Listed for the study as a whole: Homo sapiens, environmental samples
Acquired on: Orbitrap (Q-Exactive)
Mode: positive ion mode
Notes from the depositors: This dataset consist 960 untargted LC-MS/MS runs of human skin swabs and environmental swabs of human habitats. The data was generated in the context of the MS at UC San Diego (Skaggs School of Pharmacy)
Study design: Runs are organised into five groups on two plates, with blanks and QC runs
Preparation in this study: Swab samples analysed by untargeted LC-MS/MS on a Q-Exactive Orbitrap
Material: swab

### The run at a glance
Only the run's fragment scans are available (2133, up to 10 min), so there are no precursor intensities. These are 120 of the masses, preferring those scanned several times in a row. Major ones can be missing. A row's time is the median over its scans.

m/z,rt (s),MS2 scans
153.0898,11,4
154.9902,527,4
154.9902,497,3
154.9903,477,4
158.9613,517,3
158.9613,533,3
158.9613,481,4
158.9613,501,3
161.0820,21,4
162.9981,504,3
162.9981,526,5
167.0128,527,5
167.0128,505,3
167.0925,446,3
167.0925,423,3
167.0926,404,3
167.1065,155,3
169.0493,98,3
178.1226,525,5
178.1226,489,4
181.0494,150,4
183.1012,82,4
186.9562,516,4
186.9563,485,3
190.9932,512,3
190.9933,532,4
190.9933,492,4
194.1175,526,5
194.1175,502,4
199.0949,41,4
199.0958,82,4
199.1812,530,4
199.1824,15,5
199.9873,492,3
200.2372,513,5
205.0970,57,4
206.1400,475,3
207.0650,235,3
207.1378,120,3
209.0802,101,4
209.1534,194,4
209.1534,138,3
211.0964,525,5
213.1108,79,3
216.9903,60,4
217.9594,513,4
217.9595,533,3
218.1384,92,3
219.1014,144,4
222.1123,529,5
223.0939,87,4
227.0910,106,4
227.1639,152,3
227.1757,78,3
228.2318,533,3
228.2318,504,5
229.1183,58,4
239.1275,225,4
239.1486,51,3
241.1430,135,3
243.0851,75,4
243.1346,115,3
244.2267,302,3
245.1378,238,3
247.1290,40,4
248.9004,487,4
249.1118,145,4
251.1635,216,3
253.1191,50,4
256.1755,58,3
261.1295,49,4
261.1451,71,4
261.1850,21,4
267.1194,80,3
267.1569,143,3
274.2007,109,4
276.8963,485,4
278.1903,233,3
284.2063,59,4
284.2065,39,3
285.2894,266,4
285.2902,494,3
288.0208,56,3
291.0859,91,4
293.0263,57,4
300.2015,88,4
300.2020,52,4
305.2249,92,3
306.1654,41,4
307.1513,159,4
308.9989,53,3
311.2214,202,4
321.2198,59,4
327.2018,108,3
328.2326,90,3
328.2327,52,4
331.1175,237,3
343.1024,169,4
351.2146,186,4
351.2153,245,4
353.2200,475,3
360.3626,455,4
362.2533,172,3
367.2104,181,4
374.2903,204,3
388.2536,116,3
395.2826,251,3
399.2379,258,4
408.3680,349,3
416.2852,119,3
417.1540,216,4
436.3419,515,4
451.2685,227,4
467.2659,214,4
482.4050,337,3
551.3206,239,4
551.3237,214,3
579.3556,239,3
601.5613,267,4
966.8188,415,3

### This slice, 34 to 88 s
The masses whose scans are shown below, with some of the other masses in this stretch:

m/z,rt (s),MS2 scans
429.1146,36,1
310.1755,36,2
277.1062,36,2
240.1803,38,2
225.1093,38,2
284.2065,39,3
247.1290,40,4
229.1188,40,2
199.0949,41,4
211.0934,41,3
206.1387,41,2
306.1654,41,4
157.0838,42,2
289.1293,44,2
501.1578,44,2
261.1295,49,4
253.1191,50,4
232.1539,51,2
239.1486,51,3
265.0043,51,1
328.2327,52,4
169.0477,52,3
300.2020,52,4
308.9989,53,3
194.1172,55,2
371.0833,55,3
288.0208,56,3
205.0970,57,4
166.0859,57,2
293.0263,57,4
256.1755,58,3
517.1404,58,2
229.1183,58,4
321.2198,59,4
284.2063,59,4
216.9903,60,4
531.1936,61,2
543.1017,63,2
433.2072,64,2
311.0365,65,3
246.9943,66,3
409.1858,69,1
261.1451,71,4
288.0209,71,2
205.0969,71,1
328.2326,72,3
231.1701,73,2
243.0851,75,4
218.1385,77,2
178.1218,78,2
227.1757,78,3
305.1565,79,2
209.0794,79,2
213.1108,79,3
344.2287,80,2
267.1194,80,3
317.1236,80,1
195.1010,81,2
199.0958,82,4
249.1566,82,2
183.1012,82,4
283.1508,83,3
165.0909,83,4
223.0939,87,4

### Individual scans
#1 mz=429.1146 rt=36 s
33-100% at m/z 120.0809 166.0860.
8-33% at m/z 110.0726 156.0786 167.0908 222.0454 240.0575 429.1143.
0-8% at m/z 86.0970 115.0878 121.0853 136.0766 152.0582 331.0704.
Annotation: Low-mass fragments fit 120.0809 C8H10N+. No formula scored well. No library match.

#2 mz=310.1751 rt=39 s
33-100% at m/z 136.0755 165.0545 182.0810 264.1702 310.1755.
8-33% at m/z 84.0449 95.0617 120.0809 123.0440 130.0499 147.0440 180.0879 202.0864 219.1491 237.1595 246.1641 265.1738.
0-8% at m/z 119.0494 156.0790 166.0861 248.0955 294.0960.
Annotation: C15H24N3O4+; most likely C15H23N3O4 as [M+H]+. No structure assigned.
Fragment ions: 84.0449 C4H6NO+; 119.0494 C8H7O+; 120.0809 C8H10N+; 123.0440 C7H7O2+; 130.0499 C5H8NO3+; 136.0755 C8H10NO+; 147.0440 C9H7O2+; 165.0545 C9H9O3+; 166.0861 C9H12NO2+; 182.0810 C9H12NO3+; 202.0864 C12H12NO2+; 219.1491 C13H19N2O+ (loss of C2H5NO3); 237.1595 C13H21N2O2+ (loss of C2H3NO2); 264.1702 C14H22N3O2+ (loss of CH2O2); 310.1755 precursor
Chance of each structure for C15H23N3O4 [M+H]+: H-Lys-Tyr-OH, NCCCCC(N)C(=O)NC(Cc1ccc(O)cc1)C(=O)O: 0.14; tyrosyllysine, NCCCCC(NC(=O)C(N)Cc1ccc(O)cc1)C(=O)O: 0.03; not listed: 0.83

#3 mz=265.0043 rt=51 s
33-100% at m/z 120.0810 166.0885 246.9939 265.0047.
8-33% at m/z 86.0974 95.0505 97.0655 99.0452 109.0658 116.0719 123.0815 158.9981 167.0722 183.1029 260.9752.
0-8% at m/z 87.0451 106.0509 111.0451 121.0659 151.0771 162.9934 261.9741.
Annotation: Losses from the precursor: H2O to 246.9939. No formula scored well. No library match.

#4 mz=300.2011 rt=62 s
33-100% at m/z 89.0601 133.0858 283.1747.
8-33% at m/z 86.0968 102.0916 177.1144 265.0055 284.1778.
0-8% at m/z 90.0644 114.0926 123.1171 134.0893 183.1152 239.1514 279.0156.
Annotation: Composition C12H30NO7+; not identified further.
Fragment ions: 89.0601 C4H9O2+; 123.1171 C9H15+; 133.0858 C6H13O3+; 283.1747 C12H27O7+ (loss of NH3)

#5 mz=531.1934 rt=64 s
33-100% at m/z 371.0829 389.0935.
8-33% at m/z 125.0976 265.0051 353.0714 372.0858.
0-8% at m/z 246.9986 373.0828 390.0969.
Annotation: No formula scored well. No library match.

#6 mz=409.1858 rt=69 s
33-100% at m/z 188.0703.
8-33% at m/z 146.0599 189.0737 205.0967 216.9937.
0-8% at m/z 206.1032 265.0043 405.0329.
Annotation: Composition C22H25N4O4+; not identified further.
Fragment ions: 146.0599 C9H8NO+; 188.0703 C11H10NO2+; 205.0967 C11H13N2O2+

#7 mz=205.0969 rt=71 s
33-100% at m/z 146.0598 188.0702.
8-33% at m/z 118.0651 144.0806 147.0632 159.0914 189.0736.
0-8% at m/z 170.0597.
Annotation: Neutral formula C11H12N2O2 ([M+H]+); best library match Tryptophan, SMILES NC(Cc1c[nH]c2ccccc12)C(=O)O. The isomer O=C(O)CNCc1c[nH]c2ccccc12 fits about as well.
Fragment ions: 118.0651 C8H8N+ (loss of C3H5NO2); 144.0806 C10H10N+ (loss of CH3NO2); 146.0598 C9H8NO+ (loss of C2H5NO); 159.0914 C10H11N2+ (loss of CH2O2); 170.0597 C11H8NO+ (loss of H2O + NH3); 188.0702 C11H10NO2+ (loss of NH3)

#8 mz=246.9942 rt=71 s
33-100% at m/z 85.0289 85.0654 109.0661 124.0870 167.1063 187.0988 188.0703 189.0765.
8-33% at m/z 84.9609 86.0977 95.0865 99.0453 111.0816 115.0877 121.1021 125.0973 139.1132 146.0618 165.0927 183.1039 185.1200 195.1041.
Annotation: No formula scored well. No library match.

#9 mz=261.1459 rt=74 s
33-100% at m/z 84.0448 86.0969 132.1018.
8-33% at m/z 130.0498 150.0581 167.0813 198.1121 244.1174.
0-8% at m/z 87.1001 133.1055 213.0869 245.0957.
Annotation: [M+H]+ of C11H20N2O5; a weak lead is gamma-Glutamylleucine, CC(C)CC(NC(=O)CCC(N)C(=O)O)C(=O)O or something close to it.
Fragment ions: 84.0448 C4H6NO+; 86.0969 C5H12N+; 130.0498 C5H8NO3+; 132.1018 C6H14NO2+; 167.0813 C8H11N2O2+; 198.1121 C10H16NO3+ (loss of CH5NO2); 213.0869 C9H13N2O4+; 244.1174 C11H18NO5+ (loss of NH3)
Chance of each structure for C11H20N2O5 [M+H]+: gamma-Glutamylleucine, CC(C)CC(NC(=O)CCC(N)C(=O)O)C(=O)O: 0.38; gamma-Glu-Ile, CCC(C)C(NC(=O)CCC(N)C(=O)O)C(=O)O: 0.11; 2-[[(4S)-4-amino-4-carboxybutanoyl]amino]hexanoic acid, CCCCC(NC(=O)CCC(N)C(=O)O)C(=O)O: 0.03; not listed: 0.48

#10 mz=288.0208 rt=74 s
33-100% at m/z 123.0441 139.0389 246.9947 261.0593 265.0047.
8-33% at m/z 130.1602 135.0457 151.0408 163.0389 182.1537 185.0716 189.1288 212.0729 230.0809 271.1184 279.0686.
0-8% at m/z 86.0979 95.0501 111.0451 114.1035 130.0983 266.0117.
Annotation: No formula scored well. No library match.

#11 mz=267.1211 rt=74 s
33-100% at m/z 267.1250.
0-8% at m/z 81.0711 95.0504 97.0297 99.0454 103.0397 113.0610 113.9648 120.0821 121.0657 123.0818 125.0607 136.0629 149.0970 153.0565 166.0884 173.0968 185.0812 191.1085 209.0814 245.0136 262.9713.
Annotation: Low-mass fragments fit 103.0397 C4H7O3+. No formula scored well. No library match.

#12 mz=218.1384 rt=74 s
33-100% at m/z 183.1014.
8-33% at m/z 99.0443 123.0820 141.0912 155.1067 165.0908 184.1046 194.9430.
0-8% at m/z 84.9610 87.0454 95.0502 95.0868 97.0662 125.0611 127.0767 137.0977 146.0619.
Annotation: C10H20NO4+; most likely C10H16O4 as [M+NH4]+. No structure assigned. A better scan would help confirm this.
Fragment ions: 99.0443 C5H7O2+; 141.0912 C8H13O2+ (loss of C2H7NO2); 155.1067 C9H15O2+ (loss of CH5NO2); 165.0908 C10H13O2+ (loss of 2 H2O + NH3); 183.1014 C10H15O3+ (loss of H2O + NH3)

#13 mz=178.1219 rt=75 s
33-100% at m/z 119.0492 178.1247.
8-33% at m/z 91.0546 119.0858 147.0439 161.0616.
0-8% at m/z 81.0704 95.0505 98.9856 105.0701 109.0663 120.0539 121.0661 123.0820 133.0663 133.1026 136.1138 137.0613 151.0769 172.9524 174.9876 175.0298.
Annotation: Losses from the precursor: C3H9N to 119.0492. Low-mass fragments fit 119.0858 C9H11+, 105.0701 C8H9+, 91.0546 C7H7+, 81.0704 C6H9+. No formula scored well. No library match.

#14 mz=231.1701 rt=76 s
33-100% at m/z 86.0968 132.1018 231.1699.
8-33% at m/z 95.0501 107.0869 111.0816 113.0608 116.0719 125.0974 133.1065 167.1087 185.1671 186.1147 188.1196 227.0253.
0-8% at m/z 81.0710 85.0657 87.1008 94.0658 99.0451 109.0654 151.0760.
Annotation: C11H23N2O3+; most likely C11H22N2O3 as [M+H]+. No structure assigned. A better scan would help confirm this.
Fragment ions: 85.0657 C5H9O+; 86.0968 C5H12N+; 94.0658 C6H8N+; 109.0654 C7H9O+; 132.1018 C6H14NO2+ (loss of C5H9NO); 231.1699 precursor

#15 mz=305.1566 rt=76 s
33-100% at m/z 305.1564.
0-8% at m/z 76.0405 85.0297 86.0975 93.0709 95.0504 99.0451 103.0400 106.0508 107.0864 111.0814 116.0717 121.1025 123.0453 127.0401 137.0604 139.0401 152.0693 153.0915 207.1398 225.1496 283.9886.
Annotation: Low-mass fragments fit 153.0915 C9H13O2+, 137.0604 C8H9O2+. No formula scored well. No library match.

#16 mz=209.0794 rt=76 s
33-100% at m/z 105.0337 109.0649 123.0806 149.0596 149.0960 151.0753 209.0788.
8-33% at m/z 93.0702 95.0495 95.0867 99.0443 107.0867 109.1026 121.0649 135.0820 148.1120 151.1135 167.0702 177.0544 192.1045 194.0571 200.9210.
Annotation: Losses from the precursor: CH4O to 177.0544, C2H2O to 167.0702, C2H4O2 to 149.0596. Low-mass fragments fit 121.0649 C8H9O+, 109.0649 C7H9O+, 99.0443 C5H7O2+, 95.0495 C6H7O+, 93.0702 C7H9+. No formula scored well. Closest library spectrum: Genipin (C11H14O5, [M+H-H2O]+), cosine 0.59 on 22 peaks; too weak to name it.

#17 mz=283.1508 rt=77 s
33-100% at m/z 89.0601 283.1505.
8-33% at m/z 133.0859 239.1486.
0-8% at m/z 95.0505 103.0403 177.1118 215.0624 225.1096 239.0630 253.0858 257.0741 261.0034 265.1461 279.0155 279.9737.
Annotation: Best ion formula, uncertain: C13H24NaO5+. A better scan would help confirm this.
Fragment ions: 89.0601 C4H9O2+; 133.0859 C6H13O3+; 177.1118 C8H17O4+; 225.1096 C10H18NaO4+ (loss of C3H6O); 283.1505 precursor

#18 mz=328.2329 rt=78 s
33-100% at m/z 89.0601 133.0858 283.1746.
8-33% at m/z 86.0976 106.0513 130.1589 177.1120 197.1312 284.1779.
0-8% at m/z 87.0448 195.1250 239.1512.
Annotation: Best ion formula, uncertain: C14H34NO7+. Likely class: Organooxygen compounds.
Fragment ions: 87.0448 C4H7O2+; 89.0601 C4H9O2+; 133.0858 C6H13O3+; 177.1120 C8H17O4+; 283.1746 C12H27O7+ (loss of C2H7N)

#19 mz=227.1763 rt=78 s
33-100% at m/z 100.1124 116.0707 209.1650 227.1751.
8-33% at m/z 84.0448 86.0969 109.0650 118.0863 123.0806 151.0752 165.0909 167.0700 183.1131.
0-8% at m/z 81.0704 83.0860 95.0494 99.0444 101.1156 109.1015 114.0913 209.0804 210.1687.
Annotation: C12H23N2O2+; most likely C12H22N2O2 as [M+H]+. No structure assigned.
Fragment ions: 81.0704 C6H9+; 83.0860 C6H11+; 84.0448 C4H6NO+; 86.0969 C5H12N+; 95.0494 C6H7O+; 99.0444 C5H7O2+; 100.1124 C6H14N+; 109.0650 C7H9O+; 109.1015 C8H13+; 114.0913 C6H12NO+; 116.0707 C5H10NO2+; 118.0863 C5H12NO2+; 183.1131 C9H15N2O2+ (loss of C3H8); 209.1650 C12H21N2O+ (loss of H2O); 227.1751 precursor
Chance of each structure for C12H22N2O2 [M+H]+: 1,8-diazacyclotetradecane-2,7-dione, O=C1CCCCC(=O)NCCCCCCN1: 0.36; not listed: 0.64

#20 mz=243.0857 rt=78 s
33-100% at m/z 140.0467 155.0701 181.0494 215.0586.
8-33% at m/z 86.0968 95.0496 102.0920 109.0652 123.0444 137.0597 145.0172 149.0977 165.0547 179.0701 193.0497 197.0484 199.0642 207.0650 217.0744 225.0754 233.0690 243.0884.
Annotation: Losses from the precursor: H2O to 225.0754, 2 H2O to 207.0650, CH2O2 + H2O to 179.0701. Low-mass fragments fit 123.0444 C7H7O2+, 109.0652 C7H9O+, 95.0496 C6H7O+. No formula scored well. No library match.

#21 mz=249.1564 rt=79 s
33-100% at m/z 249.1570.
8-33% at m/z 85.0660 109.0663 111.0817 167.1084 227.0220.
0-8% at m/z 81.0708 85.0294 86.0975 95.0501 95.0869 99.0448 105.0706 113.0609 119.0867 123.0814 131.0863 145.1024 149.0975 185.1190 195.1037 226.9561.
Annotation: Best ion formula, uncertain: C12H22N2NaO2+. A better scan would help confirm this.

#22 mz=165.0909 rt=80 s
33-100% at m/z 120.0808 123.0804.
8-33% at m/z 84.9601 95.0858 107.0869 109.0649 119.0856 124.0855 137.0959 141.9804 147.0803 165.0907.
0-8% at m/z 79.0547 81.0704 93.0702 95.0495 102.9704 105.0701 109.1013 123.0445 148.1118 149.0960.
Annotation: Losses from the precursor: CO to 137.0959. Low-mass fragments fit 123.0445 C7H7O2+, 120.0808 C8H10N+, 119.0856 C9H11+, 109.1013 C8H13+, 109.0649 C7H9O+, 95.0858 C7H11+, 95.0495 C6H7O+, 93.0702 C7H9+, 81.0704 C6H9+. No formula scored well. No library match.

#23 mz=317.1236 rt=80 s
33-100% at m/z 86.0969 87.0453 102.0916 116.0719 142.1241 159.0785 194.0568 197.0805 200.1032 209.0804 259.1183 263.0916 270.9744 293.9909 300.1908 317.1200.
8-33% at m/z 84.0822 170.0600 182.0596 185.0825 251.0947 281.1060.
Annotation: Losses from the precursor: 3 H2O to 263.0916, C5H8O4 to 185.0825. Low-mass fragments fit 102.0916 C5H12NO+, 86.0969 C5H12N+. Formula candidates: C15H17N4O4+, score 0.19. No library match.

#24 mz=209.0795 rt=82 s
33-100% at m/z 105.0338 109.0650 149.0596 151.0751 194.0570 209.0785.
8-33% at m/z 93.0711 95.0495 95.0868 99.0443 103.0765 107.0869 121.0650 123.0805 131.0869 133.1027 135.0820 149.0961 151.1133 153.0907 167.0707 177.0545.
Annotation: Losses from the precursor: CH4O to 177.0545, C2H4O2 to 149.0596. Formula candidates: C11H13O4+, score 0.84. Assuming C11H13O4+: assigned product ions: 177.0545 C10H9O3+, 167.0707 C9H11O3+, 153.0907 C9H13O2+, 151.0751 C9H11O2+, 149.0596 C9H9O2+, 121.0650 C8H9O+, 109.0650 C7H9O+, 105.0338 C7H5O+, 99.0443 C5H7O2+, 95.0495 C6H7O+. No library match. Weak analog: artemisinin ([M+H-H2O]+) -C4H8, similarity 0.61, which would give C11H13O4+.

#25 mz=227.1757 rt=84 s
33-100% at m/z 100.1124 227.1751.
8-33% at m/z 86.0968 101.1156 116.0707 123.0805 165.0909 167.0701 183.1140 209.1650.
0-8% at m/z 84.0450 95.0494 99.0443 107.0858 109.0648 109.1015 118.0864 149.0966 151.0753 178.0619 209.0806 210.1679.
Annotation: C12H23N2O2+; most likely C12H22N2O2 as [M+H]+. No structure assigned.
Fragment ions: 84.0450 C4H6NO+; 86.0968 C5H12N+; 95.0494 C6H7O+; 99.0443 C5H7O2+; 100.1124 C6H14N+; 107.0858 C8H11+; 109.0648 C7H9O+; 109.1015 C8H13+; 116.0707 C5H10NO2+; 118.0864 C5H12NO2+; 149.0966 C10H13O+; 209.1650 C12H21N2O+ (loss of H2O); 227.1751 precursor
Chance of each structure for C12H22N2O2 [M+H]+: 1,8-diazacyclotetradecane-2,7-dione, O=C1CCCCC(=O)NCCCCCCN1: 0.36; not listed: 0.64

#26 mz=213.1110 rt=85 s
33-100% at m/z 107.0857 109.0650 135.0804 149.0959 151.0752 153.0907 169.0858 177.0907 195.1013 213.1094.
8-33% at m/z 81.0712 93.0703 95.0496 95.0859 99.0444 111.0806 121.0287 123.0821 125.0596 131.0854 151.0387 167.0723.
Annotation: Losses from the precursor: H2O to 195.1013, 2 H2O to 177.0907, C2H4O2 to 153.0907, CH2O2 + H2O to 149.0959. Low-mass fragments fit 135.0804 C9H11O+, 125.0596 C7H9O2+, 111.0806 C7H11O+, 109.0650 C7H9O+, 107.0857 C8H11+, 99.0444 C5H7O2+, 95.0859 C7H11+, 95.0496 C6H7O+, 93.0703 C7H9+. No formula scored well. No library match.

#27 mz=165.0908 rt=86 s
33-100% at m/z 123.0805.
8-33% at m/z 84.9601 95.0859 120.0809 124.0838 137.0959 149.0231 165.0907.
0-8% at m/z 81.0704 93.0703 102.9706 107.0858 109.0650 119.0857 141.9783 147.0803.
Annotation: Losses from the precursor: CO to 137.0959. Low-mass fragments fit 120.0809 C8H10N+, 119.0857 C9H11+, 109.0650 C7H9O+, 107.0858 C8H11+, 95.0859 C7H11+, 93.0703 C7H9+. No formula scored well. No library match.

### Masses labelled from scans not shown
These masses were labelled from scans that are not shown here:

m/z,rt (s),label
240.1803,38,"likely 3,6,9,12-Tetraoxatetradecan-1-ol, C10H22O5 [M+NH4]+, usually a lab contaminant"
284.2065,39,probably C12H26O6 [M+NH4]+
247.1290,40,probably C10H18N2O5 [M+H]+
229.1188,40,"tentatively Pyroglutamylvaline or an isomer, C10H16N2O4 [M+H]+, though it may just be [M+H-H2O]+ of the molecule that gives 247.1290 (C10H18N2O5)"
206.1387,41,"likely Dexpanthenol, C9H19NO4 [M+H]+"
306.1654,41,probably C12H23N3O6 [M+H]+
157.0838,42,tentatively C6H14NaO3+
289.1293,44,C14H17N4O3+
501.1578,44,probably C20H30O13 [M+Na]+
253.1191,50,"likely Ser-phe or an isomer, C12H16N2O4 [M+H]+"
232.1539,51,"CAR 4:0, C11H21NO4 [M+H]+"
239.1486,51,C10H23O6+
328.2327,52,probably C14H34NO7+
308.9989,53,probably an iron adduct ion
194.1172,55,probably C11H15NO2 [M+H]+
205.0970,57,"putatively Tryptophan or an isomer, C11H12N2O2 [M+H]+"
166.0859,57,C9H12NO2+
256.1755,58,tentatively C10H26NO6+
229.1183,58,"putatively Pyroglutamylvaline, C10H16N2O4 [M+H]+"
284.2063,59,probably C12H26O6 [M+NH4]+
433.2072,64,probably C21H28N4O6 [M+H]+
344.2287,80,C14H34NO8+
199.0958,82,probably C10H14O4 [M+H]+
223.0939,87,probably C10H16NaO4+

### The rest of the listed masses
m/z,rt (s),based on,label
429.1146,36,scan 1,unassigned
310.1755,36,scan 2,probably C15H23N3O4 [M+H]+
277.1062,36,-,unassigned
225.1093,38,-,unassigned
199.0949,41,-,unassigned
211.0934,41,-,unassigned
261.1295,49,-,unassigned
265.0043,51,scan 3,unassigned
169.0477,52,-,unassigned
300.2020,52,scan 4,C12H30NO7+
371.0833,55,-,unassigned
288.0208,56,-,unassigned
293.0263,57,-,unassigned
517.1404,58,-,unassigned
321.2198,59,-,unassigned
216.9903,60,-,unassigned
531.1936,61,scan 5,unassigned
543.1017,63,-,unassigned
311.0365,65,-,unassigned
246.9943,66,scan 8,unassigned
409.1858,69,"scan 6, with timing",probably [2M+H]+ of the molecule that gives 205.0969 (putatively Tryptophan or an isomer)
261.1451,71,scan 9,"tentatively gamma-Glutamylleucine or an isomer, C11H20N2O5 [M+H]+"
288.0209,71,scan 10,unassigned
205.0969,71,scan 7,"putatively Tryptophan or an isomer, C11H12N2O2 [M+H]+"
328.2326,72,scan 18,tentatively C14H34NO7+
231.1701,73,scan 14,probably C11H22N2O3 [M+H]+
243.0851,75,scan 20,unassigned
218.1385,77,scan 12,probably C10H16O4 [M+NH4]+
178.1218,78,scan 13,unassigned
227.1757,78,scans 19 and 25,probably C12H22N2O2 [M+H]+
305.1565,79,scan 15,unassigned
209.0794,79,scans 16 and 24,unassigned
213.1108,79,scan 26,unassigned
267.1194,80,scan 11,unassigned
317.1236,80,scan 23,unassigned
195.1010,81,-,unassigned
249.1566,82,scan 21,tentatively C12H22N2NaO2+
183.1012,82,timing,probably [M+H-H2O]+ of the molecule that gives 218.1385 (C10H16O4)
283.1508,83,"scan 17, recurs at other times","tentatively C13H24NaO5+ (perhaps background, or a peak's tail)"
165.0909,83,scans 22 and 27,unassigned

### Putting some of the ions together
- At 71 s, 2 masses probably come from one molecule, putatively Tryptophan or an isomer (C11H12N2O2): 205.0969 [M+H]+ and 409.1858 [2M+H]+.
- At 77 s, 2 masses probably come from one molecule, C10H16O4: 218.1385 [M+NH4]+ and 183.1012 [M+H-H2O]+.